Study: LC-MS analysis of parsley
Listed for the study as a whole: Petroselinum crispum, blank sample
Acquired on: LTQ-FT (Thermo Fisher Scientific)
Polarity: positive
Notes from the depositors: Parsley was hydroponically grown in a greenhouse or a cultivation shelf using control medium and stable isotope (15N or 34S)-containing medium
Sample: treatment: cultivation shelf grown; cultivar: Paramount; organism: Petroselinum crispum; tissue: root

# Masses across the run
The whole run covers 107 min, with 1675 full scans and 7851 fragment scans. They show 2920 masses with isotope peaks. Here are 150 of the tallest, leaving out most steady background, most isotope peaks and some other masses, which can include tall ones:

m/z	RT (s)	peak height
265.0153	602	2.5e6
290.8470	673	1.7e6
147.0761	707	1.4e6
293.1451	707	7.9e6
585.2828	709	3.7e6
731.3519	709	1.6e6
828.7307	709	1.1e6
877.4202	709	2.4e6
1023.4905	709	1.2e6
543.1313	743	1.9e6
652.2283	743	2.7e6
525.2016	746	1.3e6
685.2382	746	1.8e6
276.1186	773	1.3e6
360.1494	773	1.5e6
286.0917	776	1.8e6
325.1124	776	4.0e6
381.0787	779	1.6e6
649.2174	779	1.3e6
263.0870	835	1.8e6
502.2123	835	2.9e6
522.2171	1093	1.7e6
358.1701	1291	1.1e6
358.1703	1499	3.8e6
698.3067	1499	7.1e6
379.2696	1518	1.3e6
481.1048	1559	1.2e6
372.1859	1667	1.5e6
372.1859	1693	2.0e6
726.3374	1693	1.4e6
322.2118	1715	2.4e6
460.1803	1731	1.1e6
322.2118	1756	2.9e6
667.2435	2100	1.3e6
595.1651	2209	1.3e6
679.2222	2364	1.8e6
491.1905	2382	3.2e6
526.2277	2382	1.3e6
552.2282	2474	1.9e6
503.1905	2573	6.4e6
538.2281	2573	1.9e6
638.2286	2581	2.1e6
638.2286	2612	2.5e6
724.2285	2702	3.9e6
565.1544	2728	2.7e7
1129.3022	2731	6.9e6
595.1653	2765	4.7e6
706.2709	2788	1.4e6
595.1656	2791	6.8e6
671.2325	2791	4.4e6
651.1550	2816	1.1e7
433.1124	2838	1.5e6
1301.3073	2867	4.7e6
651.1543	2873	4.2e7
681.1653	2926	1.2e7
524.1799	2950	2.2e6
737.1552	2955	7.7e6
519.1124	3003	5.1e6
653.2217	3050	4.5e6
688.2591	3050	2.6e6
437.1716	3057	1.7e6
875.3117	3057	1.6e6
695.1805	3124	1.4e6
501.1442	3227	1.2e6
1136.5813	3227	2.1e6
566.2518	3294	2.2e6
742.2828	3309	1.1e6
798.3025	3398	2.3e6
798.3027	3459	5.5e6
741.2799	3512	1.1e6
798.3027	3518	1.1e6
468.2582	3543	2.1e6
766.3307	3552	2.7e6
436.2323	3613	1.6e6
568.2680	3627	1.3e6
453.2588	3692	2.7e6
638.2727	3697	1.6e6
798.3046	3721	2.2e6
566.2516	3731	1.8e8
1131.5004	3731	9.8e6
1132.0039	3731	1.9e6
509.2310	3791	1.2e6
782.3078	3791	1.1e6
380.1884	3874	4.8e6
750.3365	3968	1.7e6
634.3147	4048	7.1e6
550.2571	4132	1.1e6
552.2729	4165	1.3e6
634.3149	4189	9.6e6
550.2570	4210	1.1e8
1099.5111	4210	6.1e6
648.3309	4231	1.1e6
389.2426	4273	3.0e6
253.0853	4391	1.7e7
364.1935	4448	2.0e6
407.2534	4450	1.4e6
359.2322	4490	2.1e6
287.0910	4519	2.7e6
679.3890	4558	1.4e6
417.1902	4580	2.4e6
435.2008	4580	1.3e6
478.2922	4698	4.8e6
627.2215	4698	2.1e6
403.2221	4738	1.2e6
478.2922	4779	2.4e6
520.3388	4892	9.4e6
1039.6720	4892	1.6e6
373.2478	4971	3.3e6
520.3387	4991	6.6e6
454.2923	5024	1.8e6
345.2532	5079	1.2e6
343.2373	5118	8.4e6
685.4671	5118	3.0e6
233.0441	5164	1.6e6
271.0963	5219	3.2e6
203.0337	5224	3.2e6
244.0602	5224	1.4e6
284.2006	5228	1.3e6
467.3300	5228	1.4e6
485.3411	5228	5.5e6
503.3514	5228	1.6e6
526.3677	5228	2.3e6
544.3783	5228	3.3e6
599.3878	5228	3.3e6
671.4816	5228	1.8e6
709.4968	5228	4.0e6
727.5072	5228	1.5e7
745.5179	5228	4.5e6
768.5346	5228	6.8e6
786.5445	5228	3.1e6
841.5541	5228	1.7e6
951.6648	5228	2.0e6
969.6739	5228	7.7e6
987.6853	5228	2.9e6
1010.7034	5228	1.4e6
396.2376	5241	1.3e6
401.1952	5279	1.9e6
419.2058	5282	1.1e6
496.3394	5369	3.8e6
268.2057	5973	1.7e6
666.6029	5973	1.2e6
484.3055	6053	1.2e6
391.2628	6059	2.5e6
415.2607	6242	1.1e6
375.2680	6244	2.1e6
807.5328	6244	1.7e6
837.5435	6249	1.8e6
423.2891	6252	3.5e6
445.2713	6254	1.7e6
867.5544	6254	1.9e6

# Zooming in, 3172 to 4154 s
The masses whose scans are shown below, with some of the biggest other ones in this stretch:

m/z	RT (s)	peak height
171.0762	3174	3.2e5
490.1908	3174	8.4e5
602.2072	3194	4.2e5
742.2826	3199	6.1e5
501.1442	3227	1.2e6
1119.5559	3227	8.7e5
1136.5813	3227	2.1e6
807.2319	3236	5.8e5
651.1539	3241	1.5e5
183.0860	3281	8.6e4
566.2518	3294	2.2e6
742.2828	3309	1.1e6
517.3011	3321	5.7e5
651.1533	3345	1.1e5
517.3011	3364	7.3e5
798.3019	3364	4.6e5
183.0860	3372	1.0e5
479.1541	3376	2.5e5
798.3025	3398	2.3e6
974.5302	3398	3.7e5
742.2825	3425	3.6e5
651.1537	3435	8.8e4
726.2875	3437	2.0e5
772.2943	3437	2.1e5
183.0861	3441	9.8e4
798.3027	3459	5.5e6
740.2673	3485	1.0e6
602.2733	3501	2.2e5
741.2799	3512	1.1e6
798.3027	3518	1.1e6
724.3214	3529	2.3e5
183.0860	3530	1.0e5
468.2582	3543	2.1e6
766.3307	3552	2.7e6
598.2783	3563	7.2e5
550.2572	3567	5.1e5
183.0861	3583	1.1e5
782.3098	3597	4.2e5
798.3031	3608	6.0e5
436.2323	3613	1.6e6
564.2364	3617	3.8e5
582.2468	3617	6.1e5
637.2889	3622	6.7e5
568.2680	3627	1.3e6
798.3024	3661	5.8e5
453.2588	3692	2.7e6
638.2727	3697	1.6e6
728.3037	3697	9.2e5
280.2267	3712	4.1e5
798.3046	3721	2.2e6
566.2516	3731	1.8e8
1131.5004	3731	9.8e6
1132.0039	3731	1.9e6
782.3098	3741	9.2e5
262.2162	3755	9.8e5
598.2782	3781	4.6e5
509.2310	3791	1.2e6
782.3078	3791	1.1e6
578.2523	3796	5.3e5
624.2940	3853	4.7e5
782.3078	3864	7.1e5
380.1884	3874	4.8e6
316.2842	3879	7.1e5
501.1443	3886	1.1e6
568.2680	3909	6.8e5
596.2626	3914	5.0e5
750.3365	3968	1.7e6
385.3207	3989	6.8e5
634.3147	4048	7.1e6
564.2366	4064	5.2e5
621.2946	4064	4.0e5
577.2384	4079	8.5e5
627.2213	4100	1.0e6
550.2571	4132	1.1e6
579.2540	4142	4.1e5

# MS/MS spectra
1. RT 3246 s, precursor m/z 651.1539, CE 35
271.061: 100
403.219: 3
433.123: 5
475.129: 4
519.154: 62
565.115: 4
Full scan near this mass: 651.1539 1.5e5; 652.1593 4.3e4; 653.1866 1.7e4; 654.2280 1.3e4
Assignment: Ion formula C29H31O17+; adduct and structure open. This scan alone may not settle the call.

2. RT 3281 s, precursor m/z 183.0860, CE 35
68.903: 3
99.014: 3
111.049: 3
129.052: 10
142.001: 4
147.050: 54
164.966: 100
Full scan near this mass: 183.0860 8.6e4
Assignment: Ion formula probably C6H15O6+. Some main peaks are unassigned, so the spectrum may be mixed.

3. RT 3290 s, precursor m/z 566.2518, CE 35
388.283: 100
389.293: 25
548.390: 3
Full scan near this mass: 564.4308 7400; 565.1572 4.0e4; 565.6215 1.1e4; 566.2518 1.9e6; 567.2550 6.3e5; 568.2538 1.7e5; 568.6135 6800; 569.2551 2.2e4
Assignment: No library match. Candidate ion formulas, none certain: C28H41NO9P+, score 0.14.

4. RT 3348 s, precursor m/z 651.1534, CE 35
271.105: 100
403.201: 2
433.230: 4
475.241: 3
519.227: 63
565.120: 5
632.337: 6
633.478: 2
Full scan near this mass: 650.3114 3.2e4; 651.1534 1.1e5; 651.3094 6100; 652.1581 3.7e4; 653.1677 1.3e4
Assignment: Ion formula C29H31O17+; adduct and structure open. This scan alone may not settle the call. Some main peaks are unassigned, so the spectrum may be mixed.

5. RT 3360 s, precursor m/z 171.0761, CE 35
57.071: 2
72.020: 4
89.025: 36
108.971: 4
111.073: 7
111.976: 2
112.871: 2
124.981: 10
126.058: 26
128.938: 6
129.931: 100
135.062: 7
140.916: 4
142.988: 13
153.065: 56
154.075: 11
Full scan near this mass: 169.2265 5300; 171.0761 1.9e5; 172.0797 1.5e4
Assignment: Ion formula probably C7H11N2O3+. Some main peaks are unassigned, so the spectrum may be mixed.

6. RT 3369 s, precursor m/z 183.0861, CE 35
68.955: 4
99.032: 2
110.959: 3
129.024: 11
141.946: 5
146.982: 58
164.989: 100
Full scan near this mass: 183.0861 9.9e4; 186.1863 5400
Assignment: Ion formula probably C6H15O6+. This scan alone may not settle the call. Some main peaks are unassigned, so the spectrum may be mixed.

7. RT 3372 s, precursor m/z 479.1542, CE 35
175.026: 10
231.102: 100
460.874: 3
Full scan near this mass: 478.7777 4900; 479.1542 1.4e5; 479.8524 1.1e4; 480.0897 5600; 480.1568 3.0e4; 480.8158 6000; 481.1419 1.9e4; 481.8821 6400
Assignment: Ion formula probably C23H27O11+.

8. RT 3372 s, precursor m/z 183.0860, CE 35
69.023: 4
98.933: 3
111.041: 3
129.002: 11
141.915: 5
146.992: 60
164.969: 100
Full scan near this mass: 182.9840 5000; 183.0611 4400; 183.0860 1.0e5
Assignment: Ion formula probably C6H15O6+. This scan alone may not settle the call. Some main peaks are unassigned, so the spectrum may be mixed.

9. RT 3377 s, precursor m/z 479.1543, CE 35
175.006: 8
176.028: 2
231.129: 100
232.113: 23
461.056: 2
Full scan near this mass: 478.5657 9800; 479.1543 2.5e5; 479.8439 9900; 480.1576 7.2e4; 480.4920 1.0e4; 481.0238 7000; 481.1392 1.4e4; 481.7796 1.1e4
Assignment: Ion formula probably C23H27O11+. This scan alone may not settle the call. Some main peaks are unassigned, so the spectrum may be mixed.

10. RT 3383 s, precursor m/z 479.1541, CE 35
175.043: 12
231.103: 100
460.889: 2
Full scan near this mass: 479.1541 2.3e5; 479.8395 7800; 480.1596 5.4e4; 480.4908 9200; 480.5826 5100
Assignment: Ion formula probably C23H27O11+. This scan alone may not settle the call.

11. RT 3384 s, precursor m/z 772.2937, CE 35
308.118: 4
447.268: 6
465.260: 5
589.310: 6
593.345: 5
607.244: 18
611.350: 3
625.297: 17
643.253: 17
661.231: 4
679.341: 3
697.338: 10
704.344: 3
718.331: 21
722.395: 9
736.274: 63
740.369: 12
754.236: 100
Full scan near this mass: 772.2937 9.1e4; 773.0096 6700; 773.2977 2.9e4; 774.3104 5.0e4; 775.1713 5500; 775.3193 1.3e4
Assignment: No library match. Formula: undetermined. Losses from the precursor: 2 H2O to 736.274, C5H7NO3 to 643.253.

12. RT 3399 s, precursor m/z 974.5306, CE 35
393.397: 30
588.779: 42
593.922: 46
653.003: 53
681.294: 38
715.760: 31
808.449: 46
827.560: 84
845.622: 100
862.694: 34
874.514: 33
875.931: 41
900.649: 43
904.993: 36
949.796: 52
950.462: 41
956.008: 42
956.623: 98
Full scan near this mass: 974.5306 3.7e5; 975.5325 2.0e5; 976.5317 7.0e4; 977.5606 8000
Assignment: Ion formula probably C48H80NO19+. Some main peaks are unassigned, so the spectrum may be mixed.

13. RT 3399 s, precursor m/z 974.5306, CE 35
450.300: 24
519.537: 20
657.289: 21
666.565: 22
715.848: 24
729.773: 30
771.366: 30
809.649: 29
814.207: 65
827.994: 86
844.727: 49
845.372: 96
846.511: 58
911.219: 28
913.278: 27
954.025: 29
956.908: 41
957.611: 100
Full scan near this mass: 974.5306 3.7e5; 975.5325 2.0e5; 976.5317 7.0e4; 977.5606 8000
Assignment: Ion formula probably C48H80NO19+. This scan alone may not settle the call. Some main peaks are unassigned, so the spectrum may be mixed.

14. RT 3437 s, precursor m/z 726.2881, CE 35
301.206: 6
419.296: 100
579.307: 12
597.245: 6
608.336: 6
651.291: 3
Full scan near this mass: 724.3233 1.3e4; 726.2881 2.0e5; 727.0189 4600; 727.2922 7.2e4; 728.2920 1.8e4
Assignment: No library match. Candidate ion formulas, none certain: C37H48N3O8S2+, score 0.11.

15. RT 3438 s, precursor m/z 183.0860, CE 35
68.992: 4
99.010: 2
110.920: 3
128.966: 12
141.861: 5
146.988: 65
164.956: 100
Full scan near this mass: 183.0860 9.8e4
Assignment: Reads as inorganic or metal-containing ion. This scan alone may not settle the call.

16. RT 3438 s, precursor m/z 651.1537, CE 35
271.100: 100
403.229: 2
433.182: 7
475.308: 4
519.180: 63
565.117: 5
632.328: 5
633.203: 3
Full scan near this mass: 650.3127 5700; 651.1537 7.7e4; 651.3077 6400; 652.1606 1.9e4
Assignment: Ion formula C29H31O17+; adduct and structure open. This scan alone may not settle the call.

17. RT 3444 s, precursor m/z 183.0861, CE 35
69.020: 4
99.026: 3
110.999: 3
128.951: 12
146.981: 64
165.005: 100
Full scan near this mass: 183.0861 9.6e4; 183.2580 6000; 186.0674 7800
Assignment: Ion formula probably C6H15O6+. Some main peaks are unassigned, so the spectrum may be mixed.

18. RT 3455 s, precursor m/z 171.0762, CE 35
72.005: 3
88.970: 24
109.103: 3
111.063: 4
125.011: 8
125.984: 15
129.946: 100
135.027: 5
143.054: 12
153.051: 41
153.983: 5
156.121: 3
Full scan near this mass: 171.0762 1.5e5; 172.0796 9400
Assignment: Ion formula probably C7H11N2O3+. This scan alone may not settle the call. Some main peaks are unassigned, so the spectrum may be mixed.

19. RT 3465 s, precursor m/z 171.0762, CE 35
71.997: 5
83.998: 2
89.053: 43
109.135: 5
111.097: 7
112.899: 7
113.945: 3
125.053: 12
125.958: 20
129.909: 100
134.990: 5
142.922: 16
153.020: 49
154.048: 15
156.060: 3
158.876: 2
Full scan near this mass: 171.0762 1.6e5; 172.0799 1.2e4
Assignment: Ion formula probably C7H11N2O3+. Some main peaks are unassigned, so the spectrum may be mixed.

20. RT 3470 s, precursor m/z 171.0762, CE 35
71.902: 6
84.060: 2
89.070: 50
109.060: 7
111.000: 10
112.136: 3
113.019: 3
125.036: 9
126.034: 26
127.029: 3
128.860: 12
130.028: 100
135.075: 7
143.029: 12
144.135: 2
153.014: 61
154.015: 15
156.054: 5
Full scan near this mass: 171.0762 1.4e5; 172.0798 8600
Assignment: Ion formula probably C7H11N2O3+. This scan alone may not settle the call. Some main peaks are unassigned, so the spectrum may be mixed.

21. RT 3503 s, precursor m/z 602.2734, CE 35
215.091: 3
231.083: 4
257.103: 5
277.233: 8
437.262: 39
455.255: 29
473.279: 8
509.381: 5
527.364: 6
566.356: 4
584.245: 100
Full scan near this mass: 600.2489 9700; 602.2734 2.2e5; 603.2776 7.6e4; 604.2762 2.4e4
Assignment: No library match. Formula: undetermined.

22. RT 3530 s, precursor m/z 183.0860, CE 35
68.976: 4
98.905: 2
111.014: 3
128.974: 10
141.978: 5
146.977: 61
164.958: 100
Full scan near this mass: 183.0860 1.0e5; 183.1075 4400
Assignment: Ion formula probably C6H15O6+. This scan alone may not settle the call. Some main peaks are unassigned, so the spectrum may be mixed.

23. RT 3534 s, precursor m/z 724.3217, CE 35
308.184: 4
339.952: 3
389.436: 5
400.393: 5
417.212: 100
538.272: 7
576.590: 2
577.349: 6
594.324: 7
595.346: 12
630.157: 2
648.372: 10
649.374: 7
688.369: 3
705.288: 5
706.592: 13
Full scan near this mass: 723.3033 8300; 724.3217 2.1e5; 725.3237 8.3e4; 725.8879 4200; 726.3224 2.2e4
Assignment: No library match. Candidate ion formulas, none certain: C32H56NO13P2+, score 0.15.

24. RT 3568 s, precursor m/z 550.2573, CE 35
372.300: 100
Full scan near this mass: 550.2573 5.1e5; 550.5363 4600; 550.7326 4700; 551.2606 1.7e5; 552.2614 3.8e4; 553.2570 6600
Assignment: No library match. Candidate ion formulas, none certain: C27H40N3O7S+, score 0.28.

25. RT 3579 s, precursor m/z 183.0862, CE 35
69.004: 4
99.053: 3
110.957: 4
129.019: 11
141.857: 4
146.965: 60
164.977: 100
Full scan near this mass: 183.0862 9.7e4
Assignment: Ion formula probably C6H15O6+. This scan alone may not settle the call. Some main peaks are unassigned, so the spectrum may be mixed.

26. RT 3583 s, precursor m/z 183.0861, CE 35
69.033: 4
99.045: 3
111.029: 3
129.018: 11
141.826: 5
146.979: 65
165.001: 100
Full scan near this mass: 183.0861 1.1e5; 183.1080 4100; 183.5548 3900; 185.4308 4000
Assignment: Ion formula probably C6H15O6+. This scan alone may not settle the call. Some main peaks are unassigned, so the spectrum may be mixed.

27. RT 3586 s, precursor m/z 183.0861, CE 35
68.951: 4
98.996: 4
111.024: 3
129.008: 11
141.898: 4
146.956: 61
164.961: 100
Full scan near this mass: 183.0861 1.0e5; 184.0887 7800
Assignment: Ion formula probably C6H15O6+. Some main peaks are unassigned, so the spectrum may be mixed.

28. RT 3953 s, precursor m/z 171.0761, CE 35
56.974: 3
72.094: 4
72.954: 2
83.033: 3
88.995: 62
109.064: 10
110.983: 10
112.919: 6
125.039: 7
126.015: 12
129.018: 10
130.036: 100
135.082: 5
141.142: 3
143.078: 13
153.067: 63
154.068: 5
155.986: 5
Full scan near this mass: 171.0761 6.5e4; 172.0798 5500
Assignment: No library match. Formula: undetermined. Losses from the precursor: H2O to 153.067.

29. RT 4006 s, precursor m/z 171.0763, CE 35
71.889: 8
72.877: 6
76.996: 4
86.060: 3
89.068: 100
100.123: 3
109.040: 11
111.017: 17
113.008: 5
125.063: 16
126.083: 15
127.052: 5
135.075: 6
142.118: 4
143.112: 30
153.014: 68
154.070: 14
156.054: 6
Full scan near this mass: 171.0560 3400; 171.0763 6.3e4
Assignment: Ion formula probably C7H11N2O3+. The call may need more than this one scan. Some main peaks are unassigned, so the spectrum may be mixed.

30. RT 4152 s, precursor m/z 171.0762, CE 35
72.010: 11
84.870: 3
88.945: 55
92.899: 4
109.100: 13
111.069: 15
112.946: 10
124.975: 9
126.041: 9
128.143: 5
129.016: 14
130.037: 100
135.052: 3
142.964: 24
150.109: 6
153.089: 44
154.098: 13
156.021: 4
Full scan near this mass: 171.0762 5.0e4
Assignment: Ion formula probably C7H11N2O3+. Some main peaks are unassigned, so the spectrum may be mixed.

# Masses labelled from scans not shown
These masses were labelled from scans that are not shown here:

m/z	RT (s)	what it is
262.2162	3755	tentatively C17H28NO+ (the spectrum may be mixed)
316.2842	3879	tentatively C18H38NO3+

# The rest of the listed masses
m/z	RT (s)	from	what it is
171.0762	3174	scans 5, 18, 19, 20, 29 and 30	tentatively C7H11N2O3+ (the spectrum may be mixed)
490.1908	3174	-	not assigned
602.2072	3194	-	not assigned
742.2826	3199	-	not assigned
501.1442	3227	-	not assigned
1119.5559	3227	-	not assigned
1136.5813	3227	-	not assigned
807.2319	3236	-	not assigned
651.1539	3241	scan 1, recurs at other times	probably C29H31O17+ (perhaps background, or a peak's tail)
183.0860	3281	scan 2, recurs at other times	tentatively C6H15O6+ (the spectrum may be mixed) (perhaps background, or a peak's tail)
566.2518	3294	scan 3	not assigned
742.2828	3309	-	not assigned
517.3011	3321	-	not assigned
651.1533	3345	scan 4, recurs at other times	probably C29H31O17+ (the spectrum may be mixed) (perhaps background, or a peak's tail)
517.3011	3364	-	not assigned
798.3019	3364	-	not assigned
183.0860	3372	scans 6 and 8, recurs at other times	tentatively C6H15O6+ (the spectrum may be mixed) (perhaps background, or a peak's tail)
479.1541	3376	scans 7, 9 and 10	tentatively C23H27O11+
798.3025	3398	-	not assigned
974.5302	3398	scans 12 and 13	tentatively C48H80NO19+ (the spectrum may be mixed)
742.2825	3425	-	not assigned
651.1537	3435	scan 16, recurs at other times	probably C29H31O17+ (perhaps background, or a peak's tail)
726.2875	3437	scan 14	not assigned
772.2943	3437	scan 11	not assigned
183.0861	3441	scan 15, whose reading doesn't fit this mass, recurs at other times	not assigned (perhaps background, or a peak's tail)
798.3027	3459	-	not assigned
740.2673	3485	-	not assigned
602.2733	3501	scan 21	not assigned
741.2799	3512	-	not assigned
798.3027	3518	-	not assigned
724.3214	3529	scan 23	not assigned
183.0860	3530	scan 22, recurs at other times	tentatively C6H15O6+ (the spectrum may be mixed) (perhaps background, or a peak's tail)
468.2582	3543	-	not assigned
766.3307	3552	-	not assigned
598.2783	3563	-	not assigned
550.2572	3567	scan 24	not assigned
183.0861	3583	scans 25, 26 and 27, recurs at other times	tentatively C6H15O6+ (the spectrum may be mixed) (perhaps background, or a peak's tail)
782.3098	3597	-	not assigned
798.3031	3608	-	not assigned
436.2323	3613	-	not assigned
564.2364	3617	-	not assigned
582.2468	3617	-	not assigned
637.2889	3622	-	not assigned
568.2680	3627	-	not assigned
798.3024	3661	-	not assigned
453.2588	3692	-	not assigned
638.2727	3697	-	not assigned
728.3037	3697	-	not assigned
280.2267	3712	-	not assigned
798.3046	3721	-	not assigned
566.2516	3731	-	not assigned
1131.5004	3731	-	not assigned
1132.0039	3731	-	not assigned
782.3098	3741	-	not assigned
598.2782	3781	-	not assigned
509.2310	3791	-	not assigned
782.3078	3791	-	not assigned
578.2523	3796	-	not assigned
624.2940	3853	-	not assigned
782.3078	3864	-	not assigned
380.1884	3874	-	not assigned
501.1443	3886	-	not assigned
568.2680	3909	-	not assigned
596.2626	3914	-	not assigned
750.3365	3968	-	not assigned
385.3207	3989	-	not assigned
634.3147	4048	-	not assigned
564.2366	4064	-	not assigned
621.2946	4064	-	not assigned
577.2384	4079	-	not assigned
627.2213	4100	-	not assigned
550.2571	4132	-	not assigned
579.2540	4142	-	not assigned